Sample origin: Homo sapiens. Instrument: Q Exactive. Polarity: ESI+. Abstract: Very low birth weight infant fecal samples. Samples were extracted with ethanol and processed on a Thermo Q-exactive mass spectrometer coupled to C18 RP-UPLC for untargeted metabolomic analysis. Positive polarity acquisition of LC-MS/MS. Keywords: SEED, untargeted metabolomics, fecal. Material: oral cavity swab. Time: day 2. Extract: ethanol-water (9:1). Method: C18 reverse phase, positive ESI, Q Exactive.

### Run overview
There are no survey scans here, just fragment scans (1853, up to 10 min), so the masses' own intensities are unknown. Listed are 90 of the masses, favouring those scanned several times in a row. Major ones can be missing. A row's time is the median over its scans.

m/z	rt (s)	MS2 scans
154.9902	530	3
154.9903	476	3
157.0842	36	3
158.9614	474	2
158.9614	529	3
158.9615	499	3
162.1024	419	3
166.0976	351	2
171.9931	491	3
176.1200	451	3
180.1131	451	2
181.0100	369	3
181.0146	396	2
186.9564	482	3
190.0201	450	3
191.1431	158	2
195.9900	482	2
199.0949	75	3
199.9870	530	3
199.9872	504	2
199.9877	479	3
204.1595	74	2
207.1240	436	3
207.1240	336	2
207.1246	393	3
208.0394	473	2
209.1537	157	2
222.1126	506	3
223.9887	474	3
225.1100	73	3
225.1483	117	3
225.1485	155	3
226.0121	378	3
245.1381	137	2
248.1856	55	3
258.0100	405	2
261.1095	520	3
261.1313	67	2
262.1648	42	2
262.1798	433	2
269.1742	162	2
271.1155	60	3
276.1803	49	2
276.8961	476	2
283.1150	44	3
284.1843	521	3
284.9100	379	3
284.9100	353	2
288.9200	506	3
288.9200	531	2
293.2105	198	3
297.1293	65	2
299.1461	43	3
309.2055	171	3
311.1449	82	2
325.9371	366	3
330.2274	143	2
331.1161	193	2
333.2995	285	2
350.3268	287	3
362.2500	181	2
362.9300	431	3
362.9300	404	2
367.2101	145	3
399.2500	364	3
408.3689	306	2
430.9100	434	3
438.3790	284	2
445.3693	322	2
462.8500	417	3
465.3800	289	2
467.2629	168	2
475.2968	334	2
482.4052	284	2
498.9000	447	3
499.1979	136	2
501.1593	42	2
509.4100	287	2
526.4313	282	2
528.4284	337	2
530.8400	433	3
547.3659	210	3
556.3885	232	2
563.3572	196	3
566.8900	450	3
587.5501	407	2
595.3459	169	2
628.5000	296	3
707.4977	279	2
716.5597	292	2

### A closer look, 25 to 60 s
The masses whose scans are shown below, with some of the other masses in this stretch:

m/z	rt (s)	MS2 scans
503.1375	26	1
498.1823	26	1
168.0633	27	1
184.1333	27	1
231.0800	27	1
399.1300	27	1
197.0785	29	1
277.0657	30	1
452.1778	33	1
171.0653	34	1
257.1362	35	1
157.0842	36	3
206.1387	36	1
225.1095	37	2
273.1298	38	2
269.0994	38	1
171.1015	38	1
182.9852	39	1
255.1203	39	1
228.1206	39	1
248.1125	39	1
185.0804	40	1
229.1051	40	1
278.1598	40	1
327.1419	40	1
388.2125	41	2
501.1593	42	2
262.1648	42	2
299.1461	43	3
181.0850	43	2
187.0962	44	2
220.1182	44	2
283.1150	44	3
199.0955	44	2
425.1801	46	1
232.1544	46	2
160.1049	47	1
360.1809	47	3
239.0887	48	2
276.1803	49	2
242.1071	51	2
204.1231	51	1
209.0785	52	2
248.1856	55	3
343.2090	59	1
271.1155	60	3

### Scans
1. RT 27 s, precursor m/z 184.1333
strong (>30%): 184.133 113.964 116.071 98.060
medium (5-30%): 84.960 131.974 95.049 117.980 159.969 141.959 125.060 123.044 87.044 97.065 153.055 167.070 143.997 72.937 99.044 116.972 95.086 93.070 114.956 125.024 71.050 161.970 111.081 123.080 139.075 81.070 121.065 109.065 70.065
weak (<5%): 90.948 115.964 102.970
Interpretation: C10H18NO2+; most likely C10H17NO2 as [M+H]+. No structure assigned.

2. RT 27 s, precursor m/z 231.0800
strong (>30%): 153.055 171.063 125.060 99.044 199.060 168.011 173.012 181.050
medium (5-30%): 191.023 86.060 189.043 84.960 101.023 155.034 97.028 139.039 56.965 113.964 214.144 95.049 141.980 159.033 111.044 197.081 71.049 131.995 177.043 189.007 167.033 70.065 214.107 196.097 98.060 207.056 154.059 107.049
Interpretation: Small ions: 101.023 C4H5O3+, 86.060 C4H8NO+, 70.065 C4H8N+.

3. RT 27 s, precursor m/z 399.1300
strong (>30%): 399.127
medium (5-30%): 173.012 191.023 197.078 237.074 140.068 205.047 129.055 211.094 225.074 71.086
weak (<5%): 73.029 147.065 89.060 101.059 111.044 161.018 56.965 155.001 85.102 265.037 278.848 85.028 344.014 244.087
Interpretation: Small ions: 89.060 C4H9O2+, 85.102 C6H13+, 85.028 C4H5O2+, 73.029 C3H5O2+, 71.086 C5H11+.

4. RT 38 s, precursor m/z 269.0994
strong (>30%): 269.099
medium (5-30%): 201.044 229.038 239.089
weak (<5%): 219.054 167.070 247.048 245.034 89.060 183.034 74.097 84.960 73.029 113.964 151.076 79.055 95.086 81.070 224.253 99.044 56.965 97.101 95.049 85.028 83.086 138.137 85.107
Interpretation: C11H18NaO6+; most likely C11H18O6 as [M+Na]+. No structure assigned.

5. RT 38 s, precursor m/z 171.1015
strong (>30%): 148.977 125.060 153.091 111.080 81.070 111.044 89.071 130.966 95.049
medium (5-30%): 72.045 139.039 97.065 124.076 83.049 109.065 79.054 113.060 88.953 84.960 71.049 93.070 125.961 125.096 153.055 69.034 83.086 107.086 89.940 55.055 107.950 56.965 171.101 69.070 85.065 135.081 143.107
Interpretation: C9H15O3+; most likely C9H14O3 as [M+H]+. No structure assigned. Confidence 0.98.
Peak formulas, by exact mass: 171.101 C9H15O3+ (precursor); 153.091 C9H13O2+ (loss of H2O); 143.107 C8H15O2+ (loss of CO); 135.081 C9H11O+ (loss of 2 H2O); 125.096 C8H13O+ (loss of CH2O2); 125.060 C7H9O2+ (loss of C2H6O); 113.060 C6H9O2+ (loss of C3H6O); 111.080 C7H11O+ (loss of C2H4O2); 111.044 C6H7O2+ (loss of C3H8O); 109.065 C7H9O+ (loss of C2H6O2); 107.086 C8H11+ (loss of CH2O2 + H2O); 97.065 C6H9O+ (loss of C3H6O2); 95.049 C6H7O+ (loss of C3H8O2); 93.070 C7H9+ (loss of C2H6O3); 85.065 C5H9O+ (loss of C4H6O2); 83.086 C6H11+ (loss of C3H4O3); 83.049 C5H7O+ (loss of C4H8O2); 81.070 C6H9+ (loss of C3H6O3); 79.054 C6H7+ (loss of C3H8O3); 71.049 C4H7O+; 69.070 C5H9+; 69.034 C4H5O+; 55.055 C4H7+

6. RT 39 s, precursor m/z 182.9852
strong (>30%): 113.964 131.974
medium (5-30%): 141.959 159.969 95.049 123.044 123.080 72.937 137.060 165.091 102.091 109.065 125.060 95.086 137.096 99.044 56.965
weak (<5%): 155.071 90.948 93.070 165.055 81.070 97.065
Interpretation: Reads as iron adduct ion (FeC5H7N2O2+). This scan alone may not settle the call. Confidence 0.92.

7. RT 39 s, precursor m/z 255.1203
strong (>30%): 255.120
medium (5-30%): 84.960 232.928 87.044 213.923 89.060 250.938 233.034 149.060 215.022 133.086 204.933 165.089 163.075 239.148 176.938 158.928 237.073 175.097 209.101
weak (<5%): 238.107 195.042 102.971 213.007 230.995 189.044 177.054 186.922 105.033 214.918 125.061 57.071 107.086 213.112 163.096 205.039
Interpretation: Ion formula probably C11H20NaO5+. This scan alone may not settle the call.

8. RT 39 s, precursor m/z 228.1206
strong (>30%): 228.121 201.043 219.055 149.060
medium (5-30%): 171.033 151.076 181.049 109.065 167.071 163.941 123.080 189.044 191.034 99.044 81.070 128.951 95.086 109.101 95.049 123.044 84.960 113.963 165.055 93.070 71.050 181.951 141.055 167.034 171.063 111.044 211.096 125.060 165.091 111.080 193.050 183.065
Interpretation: Ion formula probably C9H19NNaO4+. This scan alone may not settle the call.

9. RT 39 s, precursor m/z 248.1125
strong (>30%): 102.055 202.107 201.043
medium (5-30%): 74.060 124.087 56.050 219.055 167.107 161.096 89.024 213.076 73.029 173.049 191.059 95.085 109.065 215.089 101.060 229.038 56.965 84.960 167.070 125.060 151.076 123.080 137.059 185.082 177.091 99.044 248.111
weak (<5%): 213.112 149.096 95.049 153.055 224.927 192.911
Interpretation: Ion formula probably C10H18NO6+. Confidence 0.69.
Peak formulas, by exact mass: 248.111 C10H18NO6+ (precursor); 213.076 C10H13O5+ (loss of H2O + NH3); 202.107 C9H16NO4+ (loss of CH2O2); 185.082 C9H13O4+ (loss of CH5NO2); 167.070 C9H11O3+; 153.055 C8H9O3+; 151.076 C9H11O2+; 137.059 C8H9O2+; 125.060 C7H9O2+; 123.080 C8H11O+; 109.065 C7H9O+; 102.055 C4H8NO2+; 101.060 C5H9O2+; 99.044 C5H7O2+; 95.085 C7H11+; 95.049 C6H7O+; 89.024 C3H5O3+; 74.060 C3H8NO+; 73.029 C3H5O2+; 56.050 C3H6N+

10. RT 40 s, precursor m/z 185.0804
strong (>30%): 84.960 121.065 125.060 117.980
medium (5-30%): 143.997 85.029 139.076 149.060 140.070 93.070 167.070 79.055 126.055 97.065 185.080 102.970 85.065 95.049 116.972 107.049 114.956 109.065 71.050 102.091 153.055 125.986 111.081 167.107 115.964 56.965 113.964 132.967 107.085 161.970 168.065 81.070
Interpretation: C9H13O4+; most likely C9H12O4 as [M+H]+. No structure assigned. Confidence 0.79.
Peak formulas, by exact mass: 185.080 C9H13O4+ (precursor); 167.070 C9H11O3+ (loss of H2O); 153.055 C8H9O3+ (loss of CH4O); 149.060 C9H9O2+ (loss of 2 H2O); 139.076 C8H11O2+ (loss of CH2O2); 125.060 C7H9O2+ (loss of C2H4O2); 121.065 C8H9O+ (loss of CH2O2 + H2O); 111.081 C7H11O+ (loss of C2H2O3); 109.065 C7H9O+ (loss of C2H4O3); 107.085 C8H11+ (loss of CH2O4); 107.049 C7H7O+ (loss of C2H6O3); 97.065 C6H9O+ (loss of C3H4O3); 95.049 C6H7O+ (loss of C3H6O3); 93.070 C7H9+ (loss of C2H4O4); 85.065 C5H9O+; 85.029 C4H5O2+; 81.070 C6H9+; 79.055 C6H7+; 71.050 C4H7O+

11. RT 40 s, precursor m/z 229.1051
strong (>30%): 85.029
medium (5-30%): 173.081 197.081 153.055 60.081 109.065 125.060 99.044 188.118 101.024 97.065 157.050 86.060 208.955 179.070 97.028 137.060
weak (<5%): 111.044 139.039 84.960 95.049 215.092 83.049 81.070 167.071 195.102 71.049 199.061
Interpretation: C9H18NaO5+; most likely C9H18O5 as [M+Na]+. No structure assigned. This scan alone may not settle the call. Confidence 0.83.
Peak formulas, by exact mass: 173.081 C8H13O4+; 137.060 C8H9O2+; 125.060 C7H9O2+; 111.044 C6H7O2+; 109.065 C7H9O+; 101.024 C4H5O3+; 99.044 C5H7O2+; 97.065 C6H9O+; 97.028 C5H5O2+; 95.049 C6H7O+; 85.029 C4H5O2+; 83.049 C5H7O+; 81.070 C6H9+; 71.049 C4H7O+

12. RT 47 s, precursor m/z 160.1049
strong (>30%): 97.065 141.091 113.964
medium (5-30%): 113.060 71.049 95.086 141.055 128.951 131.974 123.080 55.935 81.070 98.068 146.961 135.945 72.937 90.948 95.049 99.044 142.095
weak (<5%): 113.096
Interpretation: C8H15O3+; most likely C8H14O3 as [M+H]+. No structure assigned. The selected precursor is its M+1 isotope peak. Confidence 0.91.

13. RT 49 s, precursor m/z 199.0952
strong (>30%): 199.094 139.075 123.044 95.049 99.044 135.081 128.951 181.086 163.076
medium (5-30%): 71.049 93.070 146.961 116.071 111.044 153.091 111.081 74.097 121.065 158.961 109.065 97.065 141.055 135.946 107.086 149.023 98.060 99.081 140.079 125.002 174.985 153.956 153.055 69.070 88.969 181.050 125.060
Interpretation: Losses from the precursor: H2O to 181.086, C2H4O2 to 139.075. Small ions: 153.055 C8H9O3+, 107.086 C8H11+, 93.070 C7H9+, 69.070 C5H9+.

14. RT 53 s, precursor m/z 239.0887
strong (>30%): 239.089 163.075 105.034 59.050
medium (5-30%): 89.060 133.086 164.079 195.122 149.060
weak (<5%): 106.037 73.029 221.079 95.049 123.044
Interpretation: Ion formula probably C10H16NaO5+. This scan alone may not settle the call. Confidence 0.77.
Peak formulas, by exact mass: 239.089 C10H16NaO5+ (precursor); 221.079 C10H14NaO4+ (loss of H2O); 163.075 C10H11O2+; 149.060 C9H9O2+; 133.086 C6H13O3+; 123.044 C7H7O2+; 105.034 C7H5O+; 95.049 C6H7O+; 89.060 C4H9O2+; 73.029 C3H5O2+; 59.050 C3H7O+

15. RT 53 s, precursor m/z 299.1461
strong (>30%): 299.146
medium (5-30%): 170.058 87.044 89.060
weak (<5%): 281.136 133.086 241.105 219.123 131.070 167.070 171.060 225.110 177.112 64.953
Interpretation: Ion formula probably C13H24NaO6+. This scan alone may not settle the call. Confidence 0.70.
Peak formulas, by exact mass: 299.146 C13H24NaO6+ (precursor); 281.136 C13H22NaO5+ (loss of H2O); 241.105 C10H18NaO5+ (loss of C3H6O); 225.110 C10H18NaO4+ (loss of C3H6O2); 219.123 C10H19O5+ (loss of C3H5NaO); 177.112 C8H17O4+; 133.086 C6H13O3+; 131.070 C6H11O3+; 89.060 C4H9O2+; 87.044 C4H7O2+

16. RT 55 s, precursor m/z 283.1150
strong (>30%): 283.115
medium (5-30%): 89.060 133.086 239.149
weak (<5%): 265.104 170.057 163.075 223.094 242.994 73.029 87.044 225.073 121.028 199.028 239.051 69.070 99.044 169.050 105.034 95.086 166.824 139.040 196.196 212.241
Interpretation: Ion formula probably C12H20NaO6+. Confidence 0.52.
Peak formulas, by exact mass: 283.115 C12H20NaO6+ (precursor); 265.104 C12H18NaO5+ (loss of H2O); 225.073 C9H14NaO5+ (loss of C3H6O); 223.094 C10H16NaO4+ (loss of C2H4O2); 170.057 C8H10O4+•; 169.050 C8H9O4+; 163.075 C10H11O2+; 139.040 C7H7O3+; 133.086 C6H13O3+; 121.028 C7H5O2+; 105.034 C7H5O+; 99.044 C5H7O2+; 95.086 C7H11+; 89.060 C4H9O2+; 87.044 C4H7O2+; 73.029 C3H5O2+; 69.070 C5H9+

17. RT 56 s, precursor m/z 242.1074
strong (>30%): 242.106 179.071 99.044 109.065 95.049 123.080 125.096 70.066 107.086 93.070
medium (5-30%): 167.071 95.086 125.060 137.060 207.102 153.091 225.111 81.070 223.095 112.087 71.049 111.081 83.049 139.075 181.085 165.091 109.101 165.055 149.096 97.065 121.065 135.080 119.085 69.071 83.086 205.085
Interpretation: Small ions: 111.081 C7H11O+, 109.101 C8H13+, 107.086 C8H11+, 95.086 C7H11+, 93.070 C7H9+, 83.086 C6H11+, 81.070 C6H9+, 70.066 C4H8N+, 69.071 C5H9+.

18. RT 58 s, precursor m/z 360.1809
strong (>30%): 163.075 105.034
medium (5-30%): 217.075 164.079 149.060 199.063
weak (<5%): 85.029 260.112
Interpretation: Tentatively Di(propylene glycol) dibenzoate, CC(COCC(C)OC(=O)c1ccccc1)OC(=O)c1ccccc1 (C20H22O5, [M+NH4]+). Confidence 0.61. Class: Benzene and substituted derivatives.
Peak formulas, by exact mass: 217.075 C12H11NO3+•; 199.063 C12H9NO2+•; 163.075 C10H11O2+; 149.060 C9H9O2+; 105.034 C7H5O+; 85.029 C4H5O2+
Ranked candidates for C20H22O5 [M+NH4]+: Di(propylene glycol) dibenzoate, CC(COCC(C)OC(=O)c1ccccc1)OC(=O)c1ccccc1 (61%); 2-(2-benzoyloxypropoxy)propyl benzoate, CC(COC(=O)c1ccccc1)OCC(C)OC(=O)c1ccccc1 (14%); 2-(1-benzoyloxypropan-2-yloxy)propyl benzoate, CC(COC(=O)c1ccccc1)OC(C)COC(=O)c1ccccc1 (6%); 3-(3-benzoyloxypropoxy)propyl benzoate, O=C(OCCCOCCCOC(=O)c1ccccc1)c1ccccc1 (4%); not listed (15%)

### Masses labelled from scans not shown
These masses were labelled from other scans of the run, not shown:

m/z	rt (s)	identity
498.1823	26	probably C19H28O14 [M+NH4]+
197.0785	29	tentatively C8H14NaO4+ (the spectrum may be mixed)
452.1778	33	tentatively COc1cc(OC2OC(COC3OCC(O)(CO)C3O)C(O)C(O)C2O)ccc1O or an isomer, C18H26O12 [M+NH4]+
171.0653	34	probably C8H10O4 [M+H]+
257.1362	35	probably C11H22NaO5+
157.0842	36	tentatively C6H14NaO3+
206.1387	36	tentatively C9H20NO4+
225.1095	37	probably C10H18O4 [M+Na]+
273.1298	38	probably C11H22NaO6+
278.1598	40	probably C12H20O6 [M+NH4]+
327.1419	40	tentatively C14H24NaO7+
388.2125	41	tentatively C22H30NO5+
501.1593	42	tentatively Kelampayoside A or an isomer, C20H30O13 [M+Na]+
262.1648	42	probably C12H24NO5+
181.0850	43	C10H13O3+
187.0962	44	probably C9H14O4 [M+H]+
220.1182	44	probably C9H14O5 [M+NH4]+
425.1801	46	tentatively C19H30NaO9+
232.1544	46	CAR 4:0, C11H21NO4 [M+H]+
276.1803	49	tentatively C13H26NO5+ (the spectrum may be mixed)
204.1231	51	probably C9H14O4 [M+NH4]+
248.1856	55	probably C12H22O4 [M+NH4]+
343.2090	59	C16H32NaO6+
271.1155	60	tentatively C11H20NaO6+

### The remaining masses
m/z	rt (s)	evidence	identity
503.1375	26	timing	probably [M+Na]+ of the molecule that gives 498.1823 (C19H28O14)
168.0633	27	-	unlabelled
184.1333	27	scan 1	probably C10H17NO2 [M+H]+
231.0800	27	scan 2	unlabelled
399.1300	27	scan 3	unlabelled
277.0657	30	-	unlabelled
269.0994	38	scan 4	probably C11H18O6 [M+Na]+
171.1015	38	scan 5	probably C9H14O3 [M+H]+
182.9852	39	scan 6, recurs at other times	probably an iron adduct ion (perhaps background, or a peak's tail)
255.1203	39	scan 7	tentatively C11H20NaO5+
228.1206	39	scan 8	tentatively C9H19NNaO4+
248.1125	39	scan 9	tentatively C10H18NO6+
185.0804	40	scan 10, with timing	probably [M+H-H2O]+ of the molecule that gives 220.1182 (C9H14O5)
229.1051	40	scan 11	probably C9H18O5 [M+Na]+
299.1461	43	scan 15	tentatively C13H24NaO6+
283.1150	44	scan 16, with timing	probably [M+Na]+ of the molecule that gives 278.1598 (C12H20O6)
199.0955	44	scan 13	unlabelled
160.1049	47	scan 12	perhaps an isotope peak of C8H15O3+
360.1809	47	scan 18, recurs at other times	tentatively Di(propylene glycol) dibenzoate, C20H22O5 [M+NH4]+, usually a lab contaminant (perhaps background, or a peak's tail)
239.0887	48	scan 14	tentatively C10H16NaO5+
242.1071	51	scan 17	unlabelled
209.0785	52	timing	probably [M+Na]+ of the molecule that gives 204.1231 (C9H14O4)

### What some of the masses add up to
- At 26 s, 2 masses probably come from one molecule, C19H28O14: 498.1823 [M+NH4]+ and 503.1375 [M+Na]+.
- At 40 s, 2 masses probably come from one molecule, C12H20O6: 278.1598 [M+NH4]+ and 283.1150 [M+Na]+.
- At 44 s, 2 masses probably come from one molecule, C9H14O5: 220.1182 [M+NH4]+ and 185.0804 [M+H-H2O]+.
- At 51 s, 2 masses probably come from one molecule, C9H14O4: 204.1231 [M+NH4]+ and 209.0785 [M+Na]+.